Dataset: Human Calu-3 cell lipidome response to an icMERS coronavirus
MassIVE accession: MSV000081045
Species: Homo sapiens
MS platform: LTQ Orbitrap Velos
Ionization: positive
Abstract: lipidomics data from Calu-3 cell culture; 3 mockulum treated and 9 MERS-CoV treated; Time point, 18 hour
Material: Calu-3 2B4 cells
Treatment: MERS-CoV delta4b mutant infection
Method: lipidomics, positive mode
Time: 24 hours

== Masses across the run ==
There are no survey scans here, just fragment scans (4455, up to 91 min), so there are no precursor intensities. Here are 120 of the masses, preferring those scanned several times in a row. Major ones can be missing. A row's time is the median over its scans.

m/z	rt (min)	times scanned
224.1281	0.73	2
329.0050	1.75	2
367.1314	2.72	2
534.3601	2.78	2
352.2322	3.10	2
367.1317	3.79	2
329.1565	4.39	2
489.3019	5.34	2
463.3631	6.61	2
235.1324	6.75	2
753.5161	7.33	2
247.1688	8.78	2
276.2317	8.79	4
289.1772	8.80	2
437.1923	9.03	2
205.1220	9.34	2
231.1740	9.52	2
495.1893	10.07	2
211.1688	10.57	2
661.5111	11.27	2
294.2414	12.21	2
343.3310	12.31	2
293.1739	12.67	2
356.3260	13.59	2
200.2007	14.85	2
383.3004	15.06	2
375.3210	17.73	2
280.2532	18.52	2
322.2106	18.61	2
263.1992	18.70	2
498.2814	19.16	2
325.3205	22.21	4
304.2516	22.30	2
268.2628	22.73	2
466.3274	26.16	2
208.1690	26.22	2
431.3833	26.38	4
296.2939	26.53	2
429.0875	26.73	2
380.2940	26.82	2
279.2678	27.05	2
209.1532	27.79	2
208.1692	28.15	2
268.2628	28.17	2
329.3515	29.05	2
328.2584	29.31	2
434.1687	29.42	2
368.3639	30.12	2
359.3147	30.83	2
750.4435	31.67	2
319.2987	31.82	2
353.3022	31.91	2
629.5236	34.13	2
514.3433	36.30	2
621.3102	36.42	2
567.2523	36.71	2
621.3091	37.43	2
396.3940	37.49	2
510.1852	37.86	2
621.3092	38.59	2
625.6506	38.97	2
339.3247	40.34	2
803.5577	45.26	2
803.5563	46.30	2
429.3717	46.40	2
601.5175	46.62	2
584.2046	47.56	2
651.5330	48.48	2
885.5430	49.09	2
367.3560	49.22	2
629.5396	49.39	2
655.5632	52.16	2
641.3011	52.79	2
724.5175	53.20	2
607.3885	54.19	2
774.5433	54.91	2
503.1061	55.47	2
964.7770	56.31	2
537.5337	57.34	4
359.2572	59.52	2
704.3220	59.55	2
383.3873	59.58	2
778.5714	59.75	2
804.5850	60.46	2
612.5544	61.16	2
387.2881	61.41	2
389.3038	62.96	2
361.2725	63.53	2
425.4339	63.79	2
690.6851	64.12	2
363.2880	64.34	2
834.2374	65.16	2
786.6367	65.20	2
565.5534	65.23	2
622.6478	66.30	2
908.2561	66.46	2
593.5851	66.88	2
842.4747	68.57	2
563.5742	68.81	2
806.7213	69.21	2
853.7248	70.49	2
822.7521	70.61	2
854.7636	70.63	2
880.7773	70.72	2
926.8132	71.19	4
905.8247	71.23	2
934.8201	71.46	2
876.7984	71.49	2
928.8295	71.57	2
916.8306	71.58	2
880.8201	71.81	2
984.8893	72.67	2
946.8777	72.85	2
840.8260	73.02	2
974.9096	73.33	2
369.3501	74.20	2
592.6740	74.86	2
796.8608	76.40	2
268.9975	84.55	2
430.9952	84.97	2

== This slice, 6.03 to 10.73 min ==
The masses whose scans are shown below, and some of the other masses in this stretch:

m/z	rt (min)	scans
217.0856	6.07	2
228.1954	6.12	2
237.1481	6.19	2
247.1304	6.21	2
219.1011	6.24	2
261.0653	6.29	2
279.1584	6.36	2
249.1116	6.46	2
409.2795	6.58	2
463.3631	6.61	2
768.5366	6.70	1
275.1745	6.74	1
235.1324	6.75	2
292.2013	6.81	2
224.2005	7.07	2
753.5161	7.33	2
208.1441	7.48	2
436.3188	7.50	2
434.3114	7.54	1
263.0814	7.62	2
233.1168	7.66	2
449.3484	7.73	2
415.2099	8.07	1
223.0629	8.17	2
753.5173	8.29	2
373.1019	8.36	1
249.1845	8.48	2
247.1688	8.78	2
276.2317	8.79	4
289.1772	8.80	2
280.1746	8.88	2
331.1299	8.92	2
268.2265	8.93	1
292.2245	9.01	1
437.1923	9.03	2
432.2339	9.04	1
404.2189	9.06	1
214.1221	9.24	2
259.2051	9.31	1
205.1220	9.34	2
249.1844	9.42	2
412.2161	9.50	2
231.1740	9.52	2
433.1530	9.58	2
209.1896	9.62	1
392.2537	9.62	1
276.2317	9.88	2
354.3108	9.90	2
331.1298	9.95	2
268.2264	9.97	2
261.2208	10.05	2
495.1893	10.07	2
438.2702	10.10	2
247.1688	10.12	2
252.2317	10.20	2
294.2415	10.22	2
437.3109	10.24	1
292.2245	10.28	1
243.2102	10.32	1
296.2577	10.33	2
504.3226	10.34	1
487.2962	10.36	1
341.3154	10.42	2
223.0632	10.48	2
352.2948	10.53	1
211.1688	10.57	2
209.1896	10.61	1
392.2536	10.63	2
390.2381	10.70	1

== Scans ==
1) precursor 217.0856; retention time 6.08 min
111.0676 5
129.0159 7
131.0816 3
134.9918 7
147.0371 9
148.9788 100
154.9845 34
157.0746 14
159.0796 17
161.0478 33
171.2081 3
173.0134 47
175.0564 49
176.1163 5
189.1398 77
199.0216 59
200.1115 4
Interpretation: The ion is C13H13O3+. This scan alone may not settle the call. Some main peaks are unassigned, so the spectrum may be mixed.

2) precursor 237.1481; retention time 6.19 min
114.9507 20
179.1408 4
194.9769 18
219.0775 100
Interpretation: The ion is C14H21O3+. This scan alone may not settle the call. Some main peaks are unassigned, so the spectrum may be mixed.

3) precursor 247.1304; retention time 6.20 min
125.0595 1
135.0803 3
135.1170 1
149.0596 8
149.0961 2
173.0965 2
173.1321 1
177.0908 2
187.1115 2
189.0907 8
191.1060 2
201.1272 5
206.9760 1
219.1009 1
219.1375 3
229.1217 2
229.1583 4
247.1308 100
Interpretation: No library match. No confident formula. Small ions: 149.0961 C10H13O+, 135.1170 C10H15+, 135.0803 C9H11O+, 125.0595 C7H9O2+.

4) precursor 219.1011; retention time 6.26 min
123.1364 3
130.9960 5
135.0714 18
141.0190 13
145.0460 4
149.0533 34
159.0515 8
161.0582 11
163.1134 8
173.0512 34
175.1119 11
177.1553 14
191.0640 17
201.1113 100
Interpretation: The ion is C13H15O3+. This scan alone may not settle the call. Some main peaks are unassigned, so the spectrum may be mixed.

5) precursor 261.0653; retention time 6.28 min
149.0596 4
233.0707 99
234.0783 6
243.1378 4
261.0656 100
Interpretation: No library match. Tentative formulas, best first: C16H9N2O2+ 0.24. Neutral losses: CO to 233.0707.

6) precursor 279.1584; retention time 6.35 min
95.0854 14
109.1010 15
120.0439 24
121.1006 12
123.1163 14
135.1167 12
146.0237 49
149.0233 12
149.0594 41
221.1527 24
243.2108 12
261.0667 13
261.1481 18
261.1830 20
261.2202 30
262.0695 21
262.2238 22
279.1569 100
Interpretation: Best ion formula, uncertain: C16H23O4+.
Peaks: 95.0854 C7H11+; 109.1010 C8H13+; 121.1006 C9H13+; 123.1163 C9H15+; 135.1167 C10H15+; 149.0233 C8H5O3+; 149.0594 C9H9O2+; 221.1527 C14H21O2+ loss of C2H2O2; 261.1481 C16H21O3+ loss of H2O; 279.1569 C16H23O4+ (precursor)

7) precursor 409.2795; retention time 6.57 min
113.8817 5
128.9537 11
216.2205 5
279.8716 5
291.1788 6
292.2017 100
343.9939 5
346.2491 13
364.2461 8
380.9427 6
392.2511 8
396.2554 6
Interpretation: Best ion formula, uncertain: C21H37N4O4+. This ion alone may not settle the call.
Peaks: 292.2017 C16H26N3O2+; 346.2491 C20H32N3O2+ loss of CH5NO2

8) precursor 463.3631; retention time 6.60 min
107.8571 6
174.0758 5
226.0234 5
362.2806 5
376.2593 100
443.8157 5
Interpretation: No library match. Tentative formulas, best first: C26H47N4O3+ 0.39.

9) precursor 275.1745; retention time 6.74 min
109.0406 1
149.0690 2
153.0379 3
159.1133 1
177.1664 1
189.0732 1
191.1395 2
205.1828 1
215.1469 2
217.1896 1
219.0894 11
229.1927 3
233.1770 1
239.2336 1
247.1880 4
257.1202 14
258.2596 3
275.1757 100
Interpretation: Best ion formula, uncertain: C16H23N2O2+. This ion alone may not settle the call.

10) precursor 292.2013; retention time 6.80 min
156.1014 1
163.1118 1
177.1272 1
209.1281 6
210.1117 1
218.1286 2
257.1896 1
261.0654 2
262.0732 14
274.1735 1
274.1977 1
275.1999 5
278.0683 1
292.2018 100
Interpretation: Best ion formula, uncertain: C16H26N3O2+. This scan alone may not settle the call.

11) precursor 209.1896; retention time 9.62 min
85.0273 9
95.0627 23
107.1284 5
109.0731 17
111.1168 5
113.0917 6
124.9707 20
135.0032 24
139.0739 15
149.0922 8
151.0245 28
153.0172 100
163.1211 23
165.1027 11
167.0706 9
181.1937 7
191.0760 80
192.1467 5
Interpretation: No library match. No confident formula.

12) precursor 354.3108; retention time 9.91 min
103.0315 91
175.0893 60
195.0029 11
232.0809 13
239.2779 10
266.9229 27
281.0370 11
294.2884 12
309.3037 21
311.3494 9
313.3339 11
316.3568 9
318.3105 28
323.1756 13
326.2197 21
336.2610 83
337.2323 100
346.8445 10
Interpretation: Likely siloxane background ion. This scan alone may not settle the call.

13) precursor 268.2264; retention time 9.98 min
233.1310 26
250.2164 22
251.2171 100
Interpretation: Best ion formula, uncertain: C16H30NO2+. Some main peaks are unassigned, so the spectrum may be mixed.

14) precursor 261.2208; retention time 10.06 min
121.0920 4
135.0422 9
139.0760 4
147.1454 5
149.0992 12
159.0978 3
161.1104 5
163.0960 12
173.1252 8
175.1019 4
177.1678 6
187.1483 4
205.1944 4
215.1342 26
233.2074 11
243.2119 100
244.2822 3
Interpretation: Best ion formula, uncertain: C18H29O+. This scan alone may not settle the call.

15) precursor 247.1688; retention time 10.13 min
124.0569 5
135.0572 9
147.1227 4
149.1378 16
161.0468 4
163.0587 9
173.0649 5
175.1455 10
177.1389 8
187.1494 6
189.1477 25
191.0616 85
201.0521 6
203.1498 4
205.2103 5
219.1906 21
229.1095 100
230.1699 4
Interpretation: The ion is C16H23O2+. This scan alone may not settle the call. Some main peaks are unassigned, so the spectrum may be mixed.

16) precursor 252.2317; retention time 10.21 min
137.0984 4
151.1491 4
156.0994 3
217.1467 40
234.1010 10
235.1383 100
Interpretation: The ion is C16H30NO+. This scan alone may not settle the call. Some main peaks are unassigned, so the spectrum may be mixed.

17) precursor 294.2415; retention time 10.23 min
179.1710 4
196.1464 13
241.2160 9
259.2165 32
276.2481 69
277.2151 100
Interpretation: The ion is C18H32NO2+. This scan alone may not settle the call.
Peaks: 241.2160 C15H29O2+ loss of C3H3N; 277.2151 C18H29O2+ loss of NH3

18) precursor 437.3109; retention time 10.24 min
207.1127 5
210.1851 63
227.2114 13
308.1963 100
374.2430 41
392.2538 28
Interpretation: Best ion formula, uncertain: C23H41N4O4+.
Peaks: 207.1127 C11H15N2O2+; 210.1851 C13H24NO+; 227.2114 C13H27N2O+; 308.1963 C16H26N3O3+; 374.2430 C21H32N3O3+; 392.2538 C21H34N3O4+ loss of C2H7N

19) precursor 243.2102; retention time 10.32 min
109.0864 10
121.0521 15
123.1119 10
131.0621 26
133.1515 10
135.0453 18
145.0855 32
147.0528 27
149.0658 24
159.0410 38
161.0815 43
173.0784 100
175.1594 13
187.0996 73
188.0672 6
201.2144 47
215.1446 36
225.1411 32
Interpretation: Best ion formula, uncertain: C18H27+. May be an in-source fragment. Some main peaks are unassigned, so the spectrum may be mixed.

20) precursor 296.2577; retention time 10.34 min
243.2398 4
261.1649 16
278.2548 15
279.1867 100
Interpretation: The ion is C18H34NO2+. This scan alone may not settle the call. Some main peaks are unassigned, so the spectrum may be mixed.

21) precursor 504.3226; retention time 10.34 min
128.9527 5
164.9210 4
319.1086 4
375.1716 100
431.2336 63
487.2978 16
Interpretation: Best ion formula, uncertain: C29H47NO4P+.
Ranked candidates for C29H43O4P [M+NH4]+: 0.47 CC(C)(C)c1cc2c(c(C(C)(C)C)c1)OP(=O)(O)Oc1c(cc(C(C)(C)C)cc1C(C)(C)C)C2; 0.53 other
Peaks: 375.1716 C21H28O4P+; 431.2336 C25H36O4P+ loss of C4H11N; 487.2978 C29H44O4P+ loss of NH3

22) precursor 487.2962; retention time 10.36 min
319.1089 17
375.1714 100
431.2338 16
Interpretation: [M+H]+ of C29H43O4P; best candidate, uncertain: CC(C)(C)c1cc2c(c(C(C)(C)C)c1)OP(=O)(O)Oc1c(cc(C(C)(C)C)cc1C(C)(C)C)C2. Class: Organic phosphoric acids and derivatives.
Ranked candidates for C29H43O4P [M+H]+: 0.52 CC(C)(C)c1cc2c(c(C(C)(C)C)c1)OP(=O)(O)Oc1c(cc(C(C)(C)C)cc1C(C)(C)C)C2; 0.04 CC(C)(C)c1ccc2c(C(C)(C)C)c1Cc1c(C(C)(C)C)ccc(c1C(C)(C)C)OP(=O)(O)O2; 0.04 COP1(=O)Oc2c(cc(C(C)(C)C)cc2C(C)(C)C)-c2cc(C(C)(C)C)cc(C(C)(C)C)c2O1; 0.04 CC(C)(C)c1cc2c(c(C(C)(C)C)c1)Cc1c(cc(C(C)(C)C)cc1C(C)(C)C)OP(=O)(O)O2; 0.36 other
Peaks: 319.1089 C17H20O4P+; 375.1714 C21H28O4P+; 431.2338 C25H36O4P+ loss of C4H8

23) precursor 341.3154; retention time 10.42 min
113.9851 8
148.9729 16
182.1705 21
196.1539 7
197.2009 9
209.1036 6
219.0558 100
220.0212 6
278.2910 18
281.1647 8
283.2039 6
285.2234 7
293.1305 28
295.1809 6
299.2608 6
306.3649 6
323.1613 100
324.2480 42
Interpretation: Best ion formula, uncertain: C20H41N2O2+. This scan alone may not settle the call. Some main peaks are unassigned, so the spectrum may be mixed.

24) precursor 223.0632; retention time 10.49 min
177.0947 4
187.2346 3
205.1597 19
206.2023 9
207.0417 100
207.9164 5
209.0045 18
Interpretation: Likely siloxane background ion. This scan alone may not settle the call.

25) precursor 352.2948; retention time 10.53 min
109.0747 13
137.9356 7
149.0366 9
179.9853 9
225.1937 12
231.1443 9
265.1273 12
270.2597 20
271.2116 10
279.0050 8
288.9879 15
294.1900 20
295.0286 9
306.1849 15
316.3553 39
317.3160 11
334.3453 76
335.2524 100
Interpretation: Best ion formula, uncertain: C20H38N3O2+. This scan alone may not settle the call. Some main peaks are unassigned, so the spectrum may be mixed.

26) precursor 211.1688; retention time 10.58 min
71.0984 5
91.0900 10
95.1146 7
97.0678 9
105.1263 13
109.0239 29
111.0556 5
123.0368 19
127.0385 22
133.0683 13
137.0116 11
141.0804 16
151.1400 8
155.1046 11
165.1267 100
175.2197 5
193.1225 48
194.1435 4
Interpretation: Best ion formula, uncertain: C13H23O2+. Some main peaks are unassigned, so the spectrum may be mixed.

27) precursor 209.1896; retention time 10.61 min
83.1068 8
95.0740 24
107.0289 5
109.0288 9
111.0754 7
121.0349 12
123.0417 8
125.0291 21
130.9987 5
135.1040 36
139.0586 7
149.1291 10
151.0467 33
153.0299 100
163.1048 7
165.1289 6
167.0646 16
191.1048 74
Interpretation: The ion is C14H25O+. This scan alone may not settle the call. Some main peaks are unassigned, so the spectrum may be mixed.

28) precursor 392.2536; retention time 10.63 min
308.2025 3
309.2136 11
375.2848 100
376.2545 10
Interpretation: The ion is C21H34N3O4+. This scan alone may not settle the call. Some main peaks are unassigned, so the spectrum may be mixed.

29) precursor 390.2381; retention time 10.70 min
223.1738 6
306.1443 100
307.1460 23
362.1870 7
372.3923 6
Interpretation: The ion is C21H32N3O4+. This scan alone may not settle the call.
Peaks: 306.1443 C15H20N3O4+ loss of C6H12

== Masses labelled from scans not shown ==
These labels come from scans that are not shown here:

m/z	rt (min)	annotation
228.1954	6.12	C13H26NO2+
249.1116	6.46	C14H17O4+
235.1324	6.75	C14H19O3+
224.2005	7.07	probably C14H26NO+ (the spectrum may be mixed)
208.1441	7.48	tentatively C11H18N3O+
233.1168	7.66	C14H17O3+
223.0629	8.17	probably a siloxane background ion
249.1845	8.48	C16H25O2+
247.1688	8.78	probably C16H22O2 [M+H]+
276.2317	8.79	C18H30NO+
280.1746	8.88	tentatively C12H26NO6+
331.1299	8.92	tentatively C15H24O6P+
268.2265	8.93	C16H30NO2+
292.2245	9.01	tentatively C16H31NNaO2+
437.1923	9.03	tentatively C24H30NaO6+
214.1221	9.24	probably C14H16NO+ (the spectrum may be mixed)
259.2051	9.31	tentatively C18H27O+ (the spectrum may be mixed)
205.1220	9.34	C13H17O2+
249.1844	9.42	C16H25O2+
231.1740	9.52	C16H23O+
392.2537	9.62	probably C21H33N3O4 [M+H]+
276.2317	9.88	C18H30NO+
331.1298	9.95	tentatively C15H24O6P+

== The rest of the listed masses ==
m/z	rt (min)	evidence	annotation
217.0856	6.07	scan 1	probably C13H13O3+ (the spectrum may be mixed)
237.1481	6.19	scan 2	probably C14H21O3+ (the spectrum may be mixed)
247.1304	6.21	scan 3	unknown
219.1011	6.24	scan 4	probably C13H15O3+ (the spectrum may be mixed)
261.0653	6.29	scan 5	unknown
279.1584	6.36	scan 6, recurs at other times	tentatively C16H23O4+ (perhaps background, or a peak's tail)
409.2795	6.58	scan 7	tentatively C21H37N4O4+
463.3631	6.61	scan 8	unknown
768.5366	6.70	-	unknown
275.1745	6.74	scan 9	tentatively C16H23N2O2+
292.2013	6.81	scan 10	tentatively C16H26N3O2+
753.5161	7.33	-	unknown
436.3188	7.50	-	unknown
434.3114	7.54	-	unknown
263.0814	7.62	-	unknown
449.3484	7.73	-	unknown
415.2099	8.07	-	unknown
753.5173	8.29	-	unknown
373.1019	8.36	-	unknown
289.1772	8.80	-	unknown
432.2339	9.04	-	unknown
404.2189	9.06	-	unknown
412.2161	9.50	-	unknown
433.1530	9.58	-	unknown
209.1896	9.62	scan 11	unknown
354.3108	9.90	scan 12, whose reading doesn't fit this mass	unknown
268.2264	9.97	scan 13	tentatively C16H30NO2+ (the spectrum may be mixed)
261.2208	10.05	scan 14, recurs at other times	tentatively C18H29O+ (perhaps background, or a peak's tail)
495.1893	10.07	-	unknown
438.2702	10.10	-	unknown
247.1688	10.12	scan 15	probably C16H23O2+ (the spectrum may be mixed)
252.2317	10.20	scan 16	probably C16H30NO+ (the spectrum may be mixed)
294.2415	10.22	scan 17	probably C18H32NO2+
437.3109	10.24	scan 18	tentatively C23H41N4O4+
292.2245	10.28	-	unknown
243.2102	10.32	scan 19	tentatively C18H27+ (the spectrum may be mixed)
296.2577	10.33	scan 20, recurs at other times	probably C18H34NO2+ (the spectrum may be mixed) (perhaps background, or a peak's tail)
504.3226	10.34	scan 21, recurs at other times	tentatively C29H47NO4P+ (perhaps background, or a peak's tail)
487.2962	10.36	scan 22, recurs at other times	tentatively CC(C)(C)c1cc2c(c(C(C)(C)C)c1)OP(=O)(O)Oc1c(cc(C(C)(C)C)cc1C(C)(C)C)C2, C29H43O4P [M+H]+, usually a lab contaminant (perhaps background, or a peak's tail)
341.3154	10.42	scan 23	tentatively C20H41N2O2+ (the spectrum may be mixed)
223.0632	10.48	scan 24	probably a siloxane background ion
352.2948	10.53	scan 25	tentatively C20H38N3O2+ (the spectrum may be mixed)
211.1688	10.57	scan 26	tentatively C13H23O2+ (the spectrum may be mixed)
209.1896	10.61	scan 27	probably C14H25O+ (the spectrum may be mixed)
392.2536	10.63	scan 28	probably C21H34N3O4+ (the spectrum may be mixed)
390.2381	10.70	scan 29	probably C21H32N3O4+